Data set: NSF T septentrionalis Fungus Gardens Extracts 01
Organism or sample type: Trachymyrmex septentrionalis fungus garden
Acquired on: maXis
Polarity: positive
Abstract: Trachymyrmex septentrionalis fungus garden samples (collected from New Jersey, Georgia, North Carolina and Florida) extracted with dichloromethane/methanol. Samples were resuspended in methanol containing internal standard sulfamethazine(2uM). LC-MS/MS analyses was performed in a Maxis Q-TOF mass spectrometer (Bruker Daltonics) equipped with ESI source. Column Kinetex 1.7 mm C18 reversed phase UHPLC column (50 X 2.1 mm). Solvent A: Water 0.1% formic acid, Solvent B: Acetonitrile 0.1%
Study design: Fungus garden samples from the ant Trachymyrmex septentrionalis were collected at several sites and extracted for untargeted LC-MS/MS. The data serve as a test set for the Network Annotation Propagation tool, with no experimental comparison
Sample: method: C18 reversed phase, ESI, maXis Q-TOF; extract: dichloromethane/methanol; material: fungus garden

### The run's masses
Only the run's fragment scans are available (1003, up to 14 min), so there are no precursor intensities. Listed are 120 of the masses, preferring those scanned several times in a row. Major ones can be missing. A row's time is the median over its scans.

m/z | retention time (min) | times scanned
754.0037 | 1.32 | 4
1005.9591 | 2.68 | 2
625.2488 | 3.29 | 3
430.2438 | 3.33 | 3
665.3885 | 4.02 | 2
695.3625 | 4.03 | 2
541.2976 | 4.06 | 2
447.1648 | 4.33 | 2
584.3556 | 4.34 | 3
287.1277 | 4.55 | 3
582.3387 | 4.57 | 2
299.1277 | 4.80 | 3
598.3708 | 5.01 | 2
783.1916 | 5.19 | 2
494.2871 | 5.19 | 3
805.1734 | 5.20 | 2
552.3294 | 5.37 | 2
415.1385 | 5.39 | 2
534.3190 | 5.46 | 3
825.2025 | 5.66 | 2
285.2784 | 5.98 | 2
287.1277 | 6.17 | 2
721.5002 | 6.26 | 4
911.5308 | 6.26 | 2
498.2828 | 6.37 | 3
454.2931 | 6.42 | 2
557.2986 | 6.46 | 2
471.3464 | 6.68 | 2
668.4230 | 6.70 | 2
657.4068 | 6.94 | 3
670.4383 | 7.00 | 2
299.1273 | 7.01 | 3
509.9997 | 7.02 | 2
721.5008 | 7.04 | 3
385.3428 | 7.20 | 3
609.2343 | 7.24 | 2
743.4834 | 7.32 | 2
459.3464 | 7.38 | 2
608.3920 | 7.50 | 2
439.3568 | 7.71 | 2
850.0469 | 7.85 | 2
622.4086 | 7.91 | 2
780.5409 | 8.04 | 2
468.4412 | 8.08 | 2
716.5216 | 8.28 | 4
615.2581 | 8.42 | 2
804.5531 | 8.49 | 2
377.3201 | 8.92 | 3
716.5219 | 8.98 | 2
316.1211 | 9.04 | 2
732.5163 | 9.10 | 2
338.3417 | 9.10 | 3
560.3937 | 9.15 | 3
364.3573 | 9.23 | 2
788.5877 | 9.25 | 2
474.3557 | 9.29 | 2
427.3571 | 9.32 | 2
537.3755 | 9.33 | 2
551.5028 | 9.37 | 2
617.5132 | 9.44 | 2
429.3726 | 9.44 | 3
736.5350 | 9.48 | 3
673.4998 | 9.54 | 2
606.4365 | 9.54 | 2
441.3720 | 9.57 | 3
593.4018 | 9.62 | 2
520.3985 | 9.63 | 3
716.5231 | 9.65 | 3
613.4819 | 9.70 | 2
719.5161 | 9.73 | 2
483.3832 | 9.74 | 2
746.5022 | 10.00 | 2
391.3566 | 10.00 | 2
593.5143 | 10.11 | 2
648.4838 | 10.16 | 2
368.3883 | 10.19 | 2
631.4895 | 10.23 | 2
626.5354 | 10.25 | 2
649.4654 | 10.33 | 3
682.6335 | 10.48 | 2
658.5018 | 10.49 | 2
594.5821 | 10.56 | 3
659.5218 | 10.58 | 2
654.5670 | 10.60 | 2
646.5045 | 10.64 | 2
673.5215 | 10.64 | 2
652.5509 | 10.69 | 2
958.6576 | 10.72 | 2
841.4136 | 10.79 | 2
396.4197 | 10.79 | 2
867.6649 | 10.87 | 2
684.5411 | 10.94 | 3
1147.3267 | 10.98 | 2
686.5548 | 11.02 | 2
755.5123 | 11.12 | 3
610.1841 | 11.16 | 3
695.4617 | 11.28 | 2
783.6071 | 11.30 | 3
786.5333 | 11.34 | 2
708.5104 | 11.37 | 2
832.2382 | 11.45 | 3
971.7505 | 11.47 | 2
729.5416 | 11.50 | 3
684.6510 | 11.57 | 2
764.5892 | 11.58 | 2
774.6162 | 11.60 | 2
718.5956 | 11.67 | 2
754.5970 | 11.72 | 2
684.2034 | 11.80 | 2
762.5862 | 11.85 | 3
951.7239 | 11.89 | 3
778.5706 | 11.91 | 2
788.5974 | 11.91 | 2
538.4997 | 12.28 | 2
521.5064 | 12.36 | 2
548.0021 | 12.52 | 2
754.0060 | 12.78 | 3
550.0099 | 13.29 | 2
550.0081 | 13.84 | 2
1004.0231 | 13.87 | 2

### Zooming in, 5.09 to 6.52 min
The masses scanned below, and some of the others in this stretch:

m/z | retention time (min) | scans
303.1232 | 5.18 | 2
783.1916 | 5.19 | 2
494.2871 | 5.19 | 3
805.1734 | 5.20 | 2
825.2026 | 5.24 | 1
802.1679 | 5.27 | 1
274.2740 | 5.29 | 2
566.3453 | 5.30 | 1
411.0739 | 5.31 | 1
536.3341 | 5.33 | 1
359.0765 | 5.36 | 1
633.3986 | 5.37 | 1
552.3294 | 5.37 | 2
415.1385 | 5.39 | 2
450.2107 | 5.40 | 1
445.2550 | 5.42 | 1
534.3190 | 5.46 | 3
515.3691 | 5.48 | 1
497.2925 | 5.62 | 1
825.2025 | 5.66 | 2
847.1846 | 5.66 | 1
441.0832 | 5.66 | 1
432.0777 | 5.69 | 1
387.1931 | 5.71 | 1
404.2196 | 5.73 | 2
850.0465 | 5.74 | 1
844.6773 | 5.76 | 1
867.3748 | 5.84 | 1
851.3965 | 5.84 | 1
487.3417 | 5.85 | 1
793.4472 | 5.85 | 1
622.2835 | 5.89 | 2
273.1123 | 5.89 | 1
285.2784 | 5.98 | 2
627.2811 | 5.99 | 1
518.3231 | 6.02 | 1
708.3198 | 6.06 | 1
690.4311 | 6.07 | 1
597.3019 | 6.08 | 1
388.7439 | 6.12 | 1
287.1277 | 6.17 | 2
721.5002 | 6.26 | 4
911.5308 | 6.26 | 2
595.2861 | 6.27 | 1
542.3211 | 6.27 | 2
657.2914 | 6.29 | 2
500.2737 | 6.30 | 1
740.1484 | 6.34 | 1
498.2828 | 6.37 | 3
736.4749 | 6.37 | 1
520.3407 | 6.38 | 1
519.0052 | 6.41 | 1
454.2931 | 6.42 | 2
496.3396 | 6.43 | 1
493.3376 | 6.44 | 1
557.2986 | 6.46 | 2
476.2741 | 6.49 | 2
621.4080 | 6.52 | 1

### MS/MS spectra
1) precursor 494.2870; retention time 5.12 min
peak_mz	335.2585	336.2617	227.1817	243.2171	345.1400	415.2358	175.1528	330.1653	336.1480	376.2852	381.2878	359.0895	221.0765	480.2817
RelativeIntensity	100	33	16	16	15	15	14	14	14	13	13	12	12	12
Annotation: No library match. No formula scored well.

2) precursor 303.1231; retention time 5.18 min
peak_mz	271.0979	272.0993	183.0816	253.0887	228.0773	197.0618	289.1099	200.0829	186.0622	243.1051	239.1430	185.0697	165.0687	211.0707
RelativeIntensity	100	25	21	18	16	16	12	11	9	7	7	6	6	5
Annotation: The ion is C17H19O5+. A better scan would help confirm this.

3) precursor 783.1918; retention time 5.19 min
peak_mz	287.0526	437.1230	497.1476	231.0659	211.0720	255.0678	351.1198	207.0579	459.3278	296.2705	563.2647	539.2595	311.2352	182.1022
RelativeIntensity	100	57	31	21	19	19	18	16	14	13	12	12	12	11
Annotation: Best ion formula, uncertain: C41H35O16+. Another ion of the same compound would help confirm this.

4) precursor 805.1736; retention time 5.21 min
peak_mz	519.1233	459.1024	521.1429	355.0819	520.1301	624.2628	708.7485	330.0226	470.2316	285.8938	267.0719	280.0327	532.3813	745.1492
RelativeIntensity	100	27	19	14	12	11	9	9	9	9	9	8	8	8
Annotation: Best ion formula, uncertain: C41H34NaO16+. A better scan would help confirm this. Estimated probability 0.80.
Peaks: 745.1492 = C39H30NaO14+ loss of C2H4O2; 355.0819 = C19H15O7+; 267.0719 = C9H15O9+

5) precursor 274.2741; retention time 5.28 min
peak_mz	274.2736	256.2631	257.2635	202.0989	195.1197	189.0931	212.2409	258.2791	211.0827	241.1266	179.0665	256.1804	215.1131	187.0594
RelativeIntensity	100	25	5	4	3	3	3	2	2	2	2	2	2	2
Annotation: The ion is C16H36NO2+. Estimated probability 0.92.
Peaks: 274.2736 = precursor; 256.2631 = C16H34NO+ loss of H2O

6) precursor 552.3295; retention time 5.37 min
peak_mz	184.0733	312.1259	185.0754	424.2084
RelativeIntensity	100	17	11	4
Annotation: Best ion formula, uncertain: C26H51NO9P+. Estimated probability 0.57.
Peaks: 424.2084 = C18H35NO8P+; 184.0733 = C5H15NO4P+

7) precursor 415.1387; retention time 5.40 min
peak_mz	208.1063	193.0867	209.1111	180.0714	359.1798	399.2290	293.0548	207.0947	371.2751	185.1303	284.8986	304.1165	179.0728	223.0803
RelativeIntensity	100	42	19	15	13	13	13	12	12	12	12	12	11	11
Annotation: The ion is C22H23O8+. A better scan would help confirm this. Much of the strong signal is not assigned to this ion.

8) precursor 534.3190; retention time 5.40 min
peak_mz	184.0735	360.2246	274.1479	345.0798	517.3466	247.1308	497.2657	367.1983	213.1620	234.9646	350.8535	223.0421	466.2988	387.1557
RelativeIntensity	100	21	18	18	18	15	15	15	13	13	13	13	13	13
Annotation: Best ion formula, uncertain: C26H49NO8P+.

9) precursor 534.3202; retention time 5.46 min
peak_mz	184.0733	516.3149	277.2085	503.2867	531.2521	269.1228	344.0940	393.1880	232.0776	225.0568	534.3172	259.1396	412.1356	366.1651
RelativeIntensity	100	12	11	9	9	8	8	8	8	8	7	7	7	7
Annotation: Best ion formula, uncertain: C26H49NO8P+. A better scan would help confirm this. Estimated probability 0.79.
Peaks: 534.3172 = precursor; 184.0733 = C5H15NO4P+

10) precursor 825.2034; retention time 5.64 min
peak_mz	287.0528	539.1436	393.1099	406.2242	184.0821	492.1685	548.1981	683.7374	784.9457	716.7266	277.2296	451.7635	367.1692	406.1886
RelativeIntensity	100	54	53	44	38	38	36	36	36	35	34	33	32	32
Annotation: Best ion formula, uncertain: C43H37O17+. A better scan would help confirm this.

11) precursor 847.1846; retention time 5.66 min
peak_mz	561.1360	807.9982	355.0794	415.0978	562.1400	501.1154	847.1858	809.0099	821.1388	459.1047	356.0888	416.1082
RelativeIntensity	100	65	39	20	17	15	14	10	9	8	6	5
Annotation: Tentatively CC(=O)OC1C(COC(=O)C=Cc2ccc(O)cc2)OC(Oc2c(-c3ccc(O)cc3)oc3cc(O)cc(O)c3c2=O)C(OC(=O)C=Cc2ccc(O)cc2)C1OC(C)=O or a related isomer (C43H36O17, [M+Na]+). Estimated probability 0.52. Likely class: Flavonoids.
Chance of each structure for C43H36O17 [M+Na]+: CC(=O)OC1C(COC(=O)C=Cc2ccc(O)cc2)OC(Oc2c(-c3ccc(O)cc3)oc3cc(O)cc(O)c3c2=O)C(OC(=O)C=Cc2ccc(O)cc2)C1OC(C)=O (0.37); CC(=O)OC1C(Oc2c(-c3ccc(O)cc3)oc3cc(O)cc(O)c3c2=O)OC(COC(=O)C=Cc2ccc(O)cc2)C(OC(=O)C=Cc2ccc(O)cc2)C1OC(C)=O (0.14); CC(=O)OCC1OC(Oc2c(-c3ccc(O)cc3)oc3cc(O)cc(O)c3c2=O)C(OC(=O)C=Cc2ccc(O)cc2)C(OC(C)=O)C1OC(=O)C=Cc1ccc(O)cc1 (0.13); not listed (0.36)
Peaks: 847.1858 = precursor; 459.1047 = C24H20NaO8+

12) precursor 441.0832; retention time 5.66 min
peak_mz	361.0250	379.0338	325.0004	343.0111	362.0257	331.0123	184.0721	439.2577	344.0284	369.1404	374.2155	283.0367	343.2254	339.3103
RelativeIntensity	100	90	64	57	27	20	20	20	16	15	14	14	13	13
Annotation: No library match. Ranked ion formulas (unconfirmed): C23H13N4O6+ 0.09.

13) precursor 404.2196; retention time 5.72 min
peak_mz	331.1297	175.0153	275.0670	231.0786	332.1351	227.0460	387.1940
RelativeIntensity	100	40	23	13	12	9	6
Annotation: Reads as metal adduct ion. Estimated probability 0.57.

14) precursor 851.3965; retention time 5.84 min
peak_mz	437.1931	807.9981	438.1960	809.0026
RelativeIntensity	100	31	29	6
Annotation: Best ion formula, uncertain: C48H60NaO12+. Estimated probability 0.79.
Peaks: 437.1931 = C24H30NaO6+

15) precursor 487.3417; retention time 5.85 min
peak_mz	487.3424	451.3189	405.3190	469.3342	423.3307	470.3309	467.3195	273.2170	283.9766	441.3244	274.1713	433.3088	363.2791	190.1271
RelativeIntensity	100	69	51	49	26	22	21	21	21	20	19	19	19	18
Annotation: The ion is C30H47O5+. Much of the strong signal is not assigned to this ion.

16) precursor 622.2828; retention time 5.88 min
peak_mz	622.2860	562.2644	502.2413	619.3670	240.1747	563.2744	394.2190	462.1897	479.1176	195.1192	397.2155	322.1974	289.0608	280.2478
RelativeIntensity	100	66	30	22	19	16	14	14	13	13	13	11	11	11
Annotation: Best ion formula, uncertain: C29H45NNaO12+. Estimated probability 0.54.
Peaks: 622.2860 = precursor; 563.2744 = C29H41NO10+•; 479.1176 = C20H24NaO12+; 394.2190 = C19H33NNaO6+; 322.1974 = C16H29NNaO4+; 240.1747 = C17H22N+

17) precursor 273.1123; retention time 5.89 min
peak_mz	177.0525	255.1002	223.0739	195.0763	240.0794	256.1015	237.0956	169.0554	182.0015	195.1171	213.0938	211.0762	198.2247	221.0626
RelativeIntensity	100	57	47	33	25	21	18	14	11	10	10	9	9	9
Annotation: Best ion formula, uncertain: C16H17O4+. Much of the strong signal is not assigned to this ion.

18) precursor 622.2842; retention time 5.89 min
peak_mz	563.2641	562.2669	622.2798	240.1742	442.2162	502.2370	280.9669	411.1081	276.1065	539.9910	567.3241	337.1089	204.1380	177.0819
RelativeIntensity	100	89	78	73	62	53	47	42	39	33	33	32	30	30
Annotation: Best ion formula, uncertain: C29H45NNaO12+. A better scan would help confirm this. Estimated probability 0.71.
Peaks: 622.2798 = precursor; 562.2669 = C29H40NO10+; 337.1089 = C11H22NaO10+; 276.1065 = C11H18NO7+; 240.1742 = C17H22N+; 204.1380 = C13H18NO+

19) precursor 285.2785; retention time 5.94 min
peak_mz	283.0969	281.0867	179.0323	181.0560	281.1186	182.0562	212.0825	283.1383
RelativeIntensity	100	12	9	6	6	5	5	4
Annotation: Best ion formula, uncertain: C18H37O2+. Much of the strong signal is not assigned to this ion.

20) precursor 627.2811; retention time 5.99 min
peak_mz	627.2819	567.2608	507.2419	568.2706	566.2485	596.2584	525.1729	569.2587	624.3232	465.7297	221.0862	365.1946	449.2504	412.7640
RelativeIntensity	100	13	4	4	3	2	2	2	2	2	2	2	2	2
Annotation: Best ion formula, uncertain: C35H39N4O7+. A better scan would help confirm this.

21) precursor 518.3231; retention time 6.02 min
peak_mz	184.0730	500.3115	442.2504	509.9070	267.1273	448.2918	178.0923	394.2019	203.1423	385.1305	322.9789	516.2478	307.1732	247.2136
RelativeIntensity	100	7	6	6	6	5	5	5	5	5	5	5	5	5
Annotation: Tentatively the lipid LPC 18:3 (C26H48NO7P, [M+H]+). Estimated probability 0.57.
Peaks: 500.3115 = C26H47NO6P+ loss of H2O; 203.1423 = C14H19O+; 184.0730 = C5H15NO4P+

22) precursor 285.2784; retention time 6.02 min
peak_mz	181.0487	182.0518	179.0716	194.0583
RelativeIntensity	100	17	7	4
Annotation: Best ion formula, uncertain: C18H37O2+. Much of the strong signal is not assigned to this ion.

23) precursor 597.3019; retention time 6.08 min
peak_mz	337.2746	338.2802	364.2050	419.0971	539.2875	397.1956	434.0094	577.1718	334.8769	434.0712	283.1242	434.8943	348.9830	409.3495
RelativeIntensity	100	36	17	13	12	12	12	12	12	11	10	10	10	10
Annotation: Tentatively the lipid LPI 18:2 (C27H49O12P, [M+H]+). Estimated probability 0.52.
Peaks: 337.2746 = C21H37O3+

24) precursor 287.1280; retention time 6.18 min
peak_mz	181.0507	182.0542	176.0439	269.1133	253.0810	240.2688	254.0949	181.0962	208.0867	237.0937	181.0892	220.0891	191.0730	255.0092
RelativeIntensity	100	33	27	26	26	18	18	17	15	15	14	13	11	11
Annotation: Best ion formula, uncertain: C17H19O4+. Much of the strong signal is not assigned to this ion.

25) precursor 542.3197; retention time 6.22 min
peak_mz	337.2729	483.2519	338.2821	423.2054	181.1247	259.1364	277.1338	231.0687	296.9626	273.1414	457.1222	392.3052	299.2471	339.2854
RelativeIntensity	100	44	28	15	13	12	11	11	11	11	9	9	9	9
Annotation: Ion C26H50NNaO7P+, likely [M+Na]+ of C26H50NO7P; structure open. Estimated probability 0.84. Likely class: Glycerophospholipids. A better scan would help confirm this.
Peaks: 337.2729 = C21H37O3+

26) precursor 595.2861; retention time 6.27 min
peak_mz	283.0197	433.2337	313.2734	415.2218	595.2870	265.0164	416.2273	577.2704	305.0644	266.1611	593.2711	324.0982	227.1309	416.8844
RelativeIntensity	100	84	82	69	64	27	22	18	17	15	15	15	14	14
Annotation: Tentatively the lipid LPI 16:0 (C25H49O12P, [M+Na]+). A better scan would help confirm this. Estimated probability 0.67.
Peaks: 595.2870 = precursor; 415.2218 = C19H37NaO6P+; 313.2734 = C19H37O3+

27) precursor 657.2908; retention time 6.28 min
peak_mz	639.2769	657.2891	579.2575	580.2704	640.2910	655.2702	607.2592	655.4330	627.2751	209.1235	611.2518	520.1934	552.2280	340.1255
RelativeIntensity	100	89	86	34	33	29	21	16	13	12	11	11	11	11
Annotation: Best ion formula, uncertain: C36H41N4O8+.

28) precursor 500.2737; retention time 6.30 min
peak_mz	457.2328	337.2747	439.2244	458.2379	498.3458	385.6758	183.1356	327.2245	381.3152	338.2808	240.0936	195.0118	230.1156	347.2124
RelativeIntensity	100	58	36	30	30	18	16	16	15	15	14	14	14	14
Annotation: Tentatively the lipid LPE 18:2 (C23H44NO7P, [M+Na]+). A better scan would help confirm this. Estimated probability 0.69.
Peaks: 457.2328 = C21H39NaO7P+ loss of C2H5N; 337.2747 = C21H37O3+; 183.1356 = C9H20NaO2+

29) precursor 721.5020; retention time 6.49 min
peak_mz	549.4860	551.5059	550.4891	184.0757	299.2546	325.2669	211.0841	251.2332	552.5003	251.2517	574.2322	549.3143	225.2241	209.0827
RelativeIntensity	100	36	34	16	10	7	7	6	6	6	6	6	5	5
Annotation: Ion C38H74O10P+, likely [M+H]+ of C38H73O10P; structure open. Estimated probability 0.91. Likely class: Glycerophospholipids.
Peaks: 549.4860 = C35H65O4+

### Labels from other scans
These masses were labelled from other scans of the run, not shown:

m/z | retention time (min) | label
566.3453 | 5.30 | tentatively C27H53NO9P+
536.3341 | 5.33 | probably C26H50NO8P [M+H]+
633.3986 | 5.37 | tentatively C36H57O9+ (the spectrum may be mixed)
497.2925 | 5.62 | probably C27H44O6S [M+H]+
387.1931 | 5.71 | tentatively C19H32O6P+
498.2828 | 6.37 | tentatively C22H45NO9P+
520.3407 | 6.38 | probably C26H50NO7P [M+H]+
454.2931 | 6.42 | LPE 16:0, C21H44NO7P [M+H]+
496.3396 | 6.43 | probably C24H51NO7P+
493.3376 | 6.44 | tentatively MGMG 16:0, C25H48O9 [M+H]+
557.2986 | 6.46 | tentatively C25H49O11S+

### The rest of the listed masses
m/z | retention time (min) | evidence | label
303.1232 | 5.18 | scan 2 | probably C17H19O5+
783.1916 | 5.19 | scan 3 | tentatively C41H35O16+
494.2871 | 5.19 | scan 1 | not assigned
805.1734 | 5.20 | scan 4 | tentatively C41H34NaO16+
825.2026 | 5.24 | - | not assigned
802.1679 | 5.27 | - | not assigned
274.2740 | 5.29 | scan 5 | C16H36NO2+
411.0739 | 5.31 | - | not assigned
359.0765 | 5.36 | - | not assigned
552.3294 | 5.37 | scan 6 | tentatively C26H51NO9P+
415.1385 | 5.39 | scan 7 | probably C22H23O8+ (the spectrum may be mixed)
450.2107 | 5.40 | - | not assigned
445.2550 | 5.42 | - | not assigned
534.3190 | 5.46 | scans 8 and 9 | tentatively C26H49NO8P+
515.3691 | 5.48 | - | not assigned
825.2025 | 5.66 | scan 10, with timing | probably [M+H]+ of the molecule that gives 847.1846 (C43H36O17)
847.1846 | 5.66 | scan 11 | tentatively CC(=O)OC1C(COC(=O)C=Cc2ccc(O)cc2)OC(Oc2c(-c3ccc(O)cc3)oc3cc(O)cc(O)c3c2=O)C(OC(=O)C=Cc2ccc(O)cc2)C1OC(C)=O or an isomer, C43H36O17 [M+Na]+
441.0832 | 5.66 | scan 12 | not assigned
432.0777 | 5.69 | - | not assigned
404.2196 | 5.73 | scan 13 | probably a metal adduct ion
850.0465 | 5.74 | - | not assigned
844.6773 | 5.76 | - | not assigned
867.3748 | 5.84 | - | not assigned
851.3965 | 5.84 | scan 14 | tentatively C48H60NaO12+
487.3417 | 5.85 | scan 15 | probably C30H47O5+ (the spectrum may be mixed)
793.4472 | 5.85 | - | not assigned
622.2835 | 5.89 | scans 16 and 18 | tentatively C29H45NNaO12+
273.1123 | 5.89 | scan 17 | tentatively C16H17O4+ (the spectrum may be mixed)
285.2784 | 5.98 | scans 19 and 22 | tentatively C18H37O2+ (the spectrum may be mixed)
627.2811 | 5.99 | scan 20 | tentatively C35H39N4O7+
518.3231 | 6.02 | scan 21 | tentatively LPC 18:3, C26H48NO7P [M+H]+
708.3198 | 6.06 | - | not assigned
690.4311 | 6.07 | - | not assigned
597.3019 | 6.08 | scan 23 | tentatively LPI 18:2, C27H49O12P [M+H]+
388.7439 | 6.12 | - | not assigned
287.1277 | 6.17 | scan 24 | tentatively C17H19O4+ (the spectrum may be mixed)
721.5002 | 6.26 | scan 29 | probably C38H73O10P [M+H]+
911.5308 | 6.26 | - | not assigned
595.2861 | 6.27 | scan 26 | tentatively LPI 16:0, C25H49O12P [M+Na]+
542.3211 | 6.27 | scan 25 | probably C26H50NO7P [M+Na]+
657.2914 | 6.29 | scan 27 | tentatively C36H41N4O8+
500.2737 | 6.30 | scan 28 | tentatively LPE 18:2, C23H44NO7P [M+Na]+
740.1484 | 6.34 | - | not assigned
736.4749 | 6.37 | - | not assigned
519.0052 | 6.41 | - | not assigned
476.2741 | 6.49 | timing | probably [M+Na]+ of the molecule that gives 454.2931 (LPE 16:0)
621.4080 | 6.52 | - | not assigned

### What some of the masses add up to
- At 5.66 min, 2 masses probably come from one molecule, tentatively CC(=O)OC1C(COC(=O)C=Cc2ccc(O)cc2)OC(Oc2c(-c3ccc(O)cc3)oc3cc(O)cc(O)c3c2=O)C(OC(=O)C=Cc2ccc(O)cc2)C1OC(C)=O or an isomer (C43H36O17): 847.1846 [M+Na]+ and 825.2025 [M+H]+.
- At 6.42 min, 2 masses probably come from one molecule, LPE 16:0 (C21H44NO7P): 454.2931 [M+H]+ and 476.2741 [M+Na]+.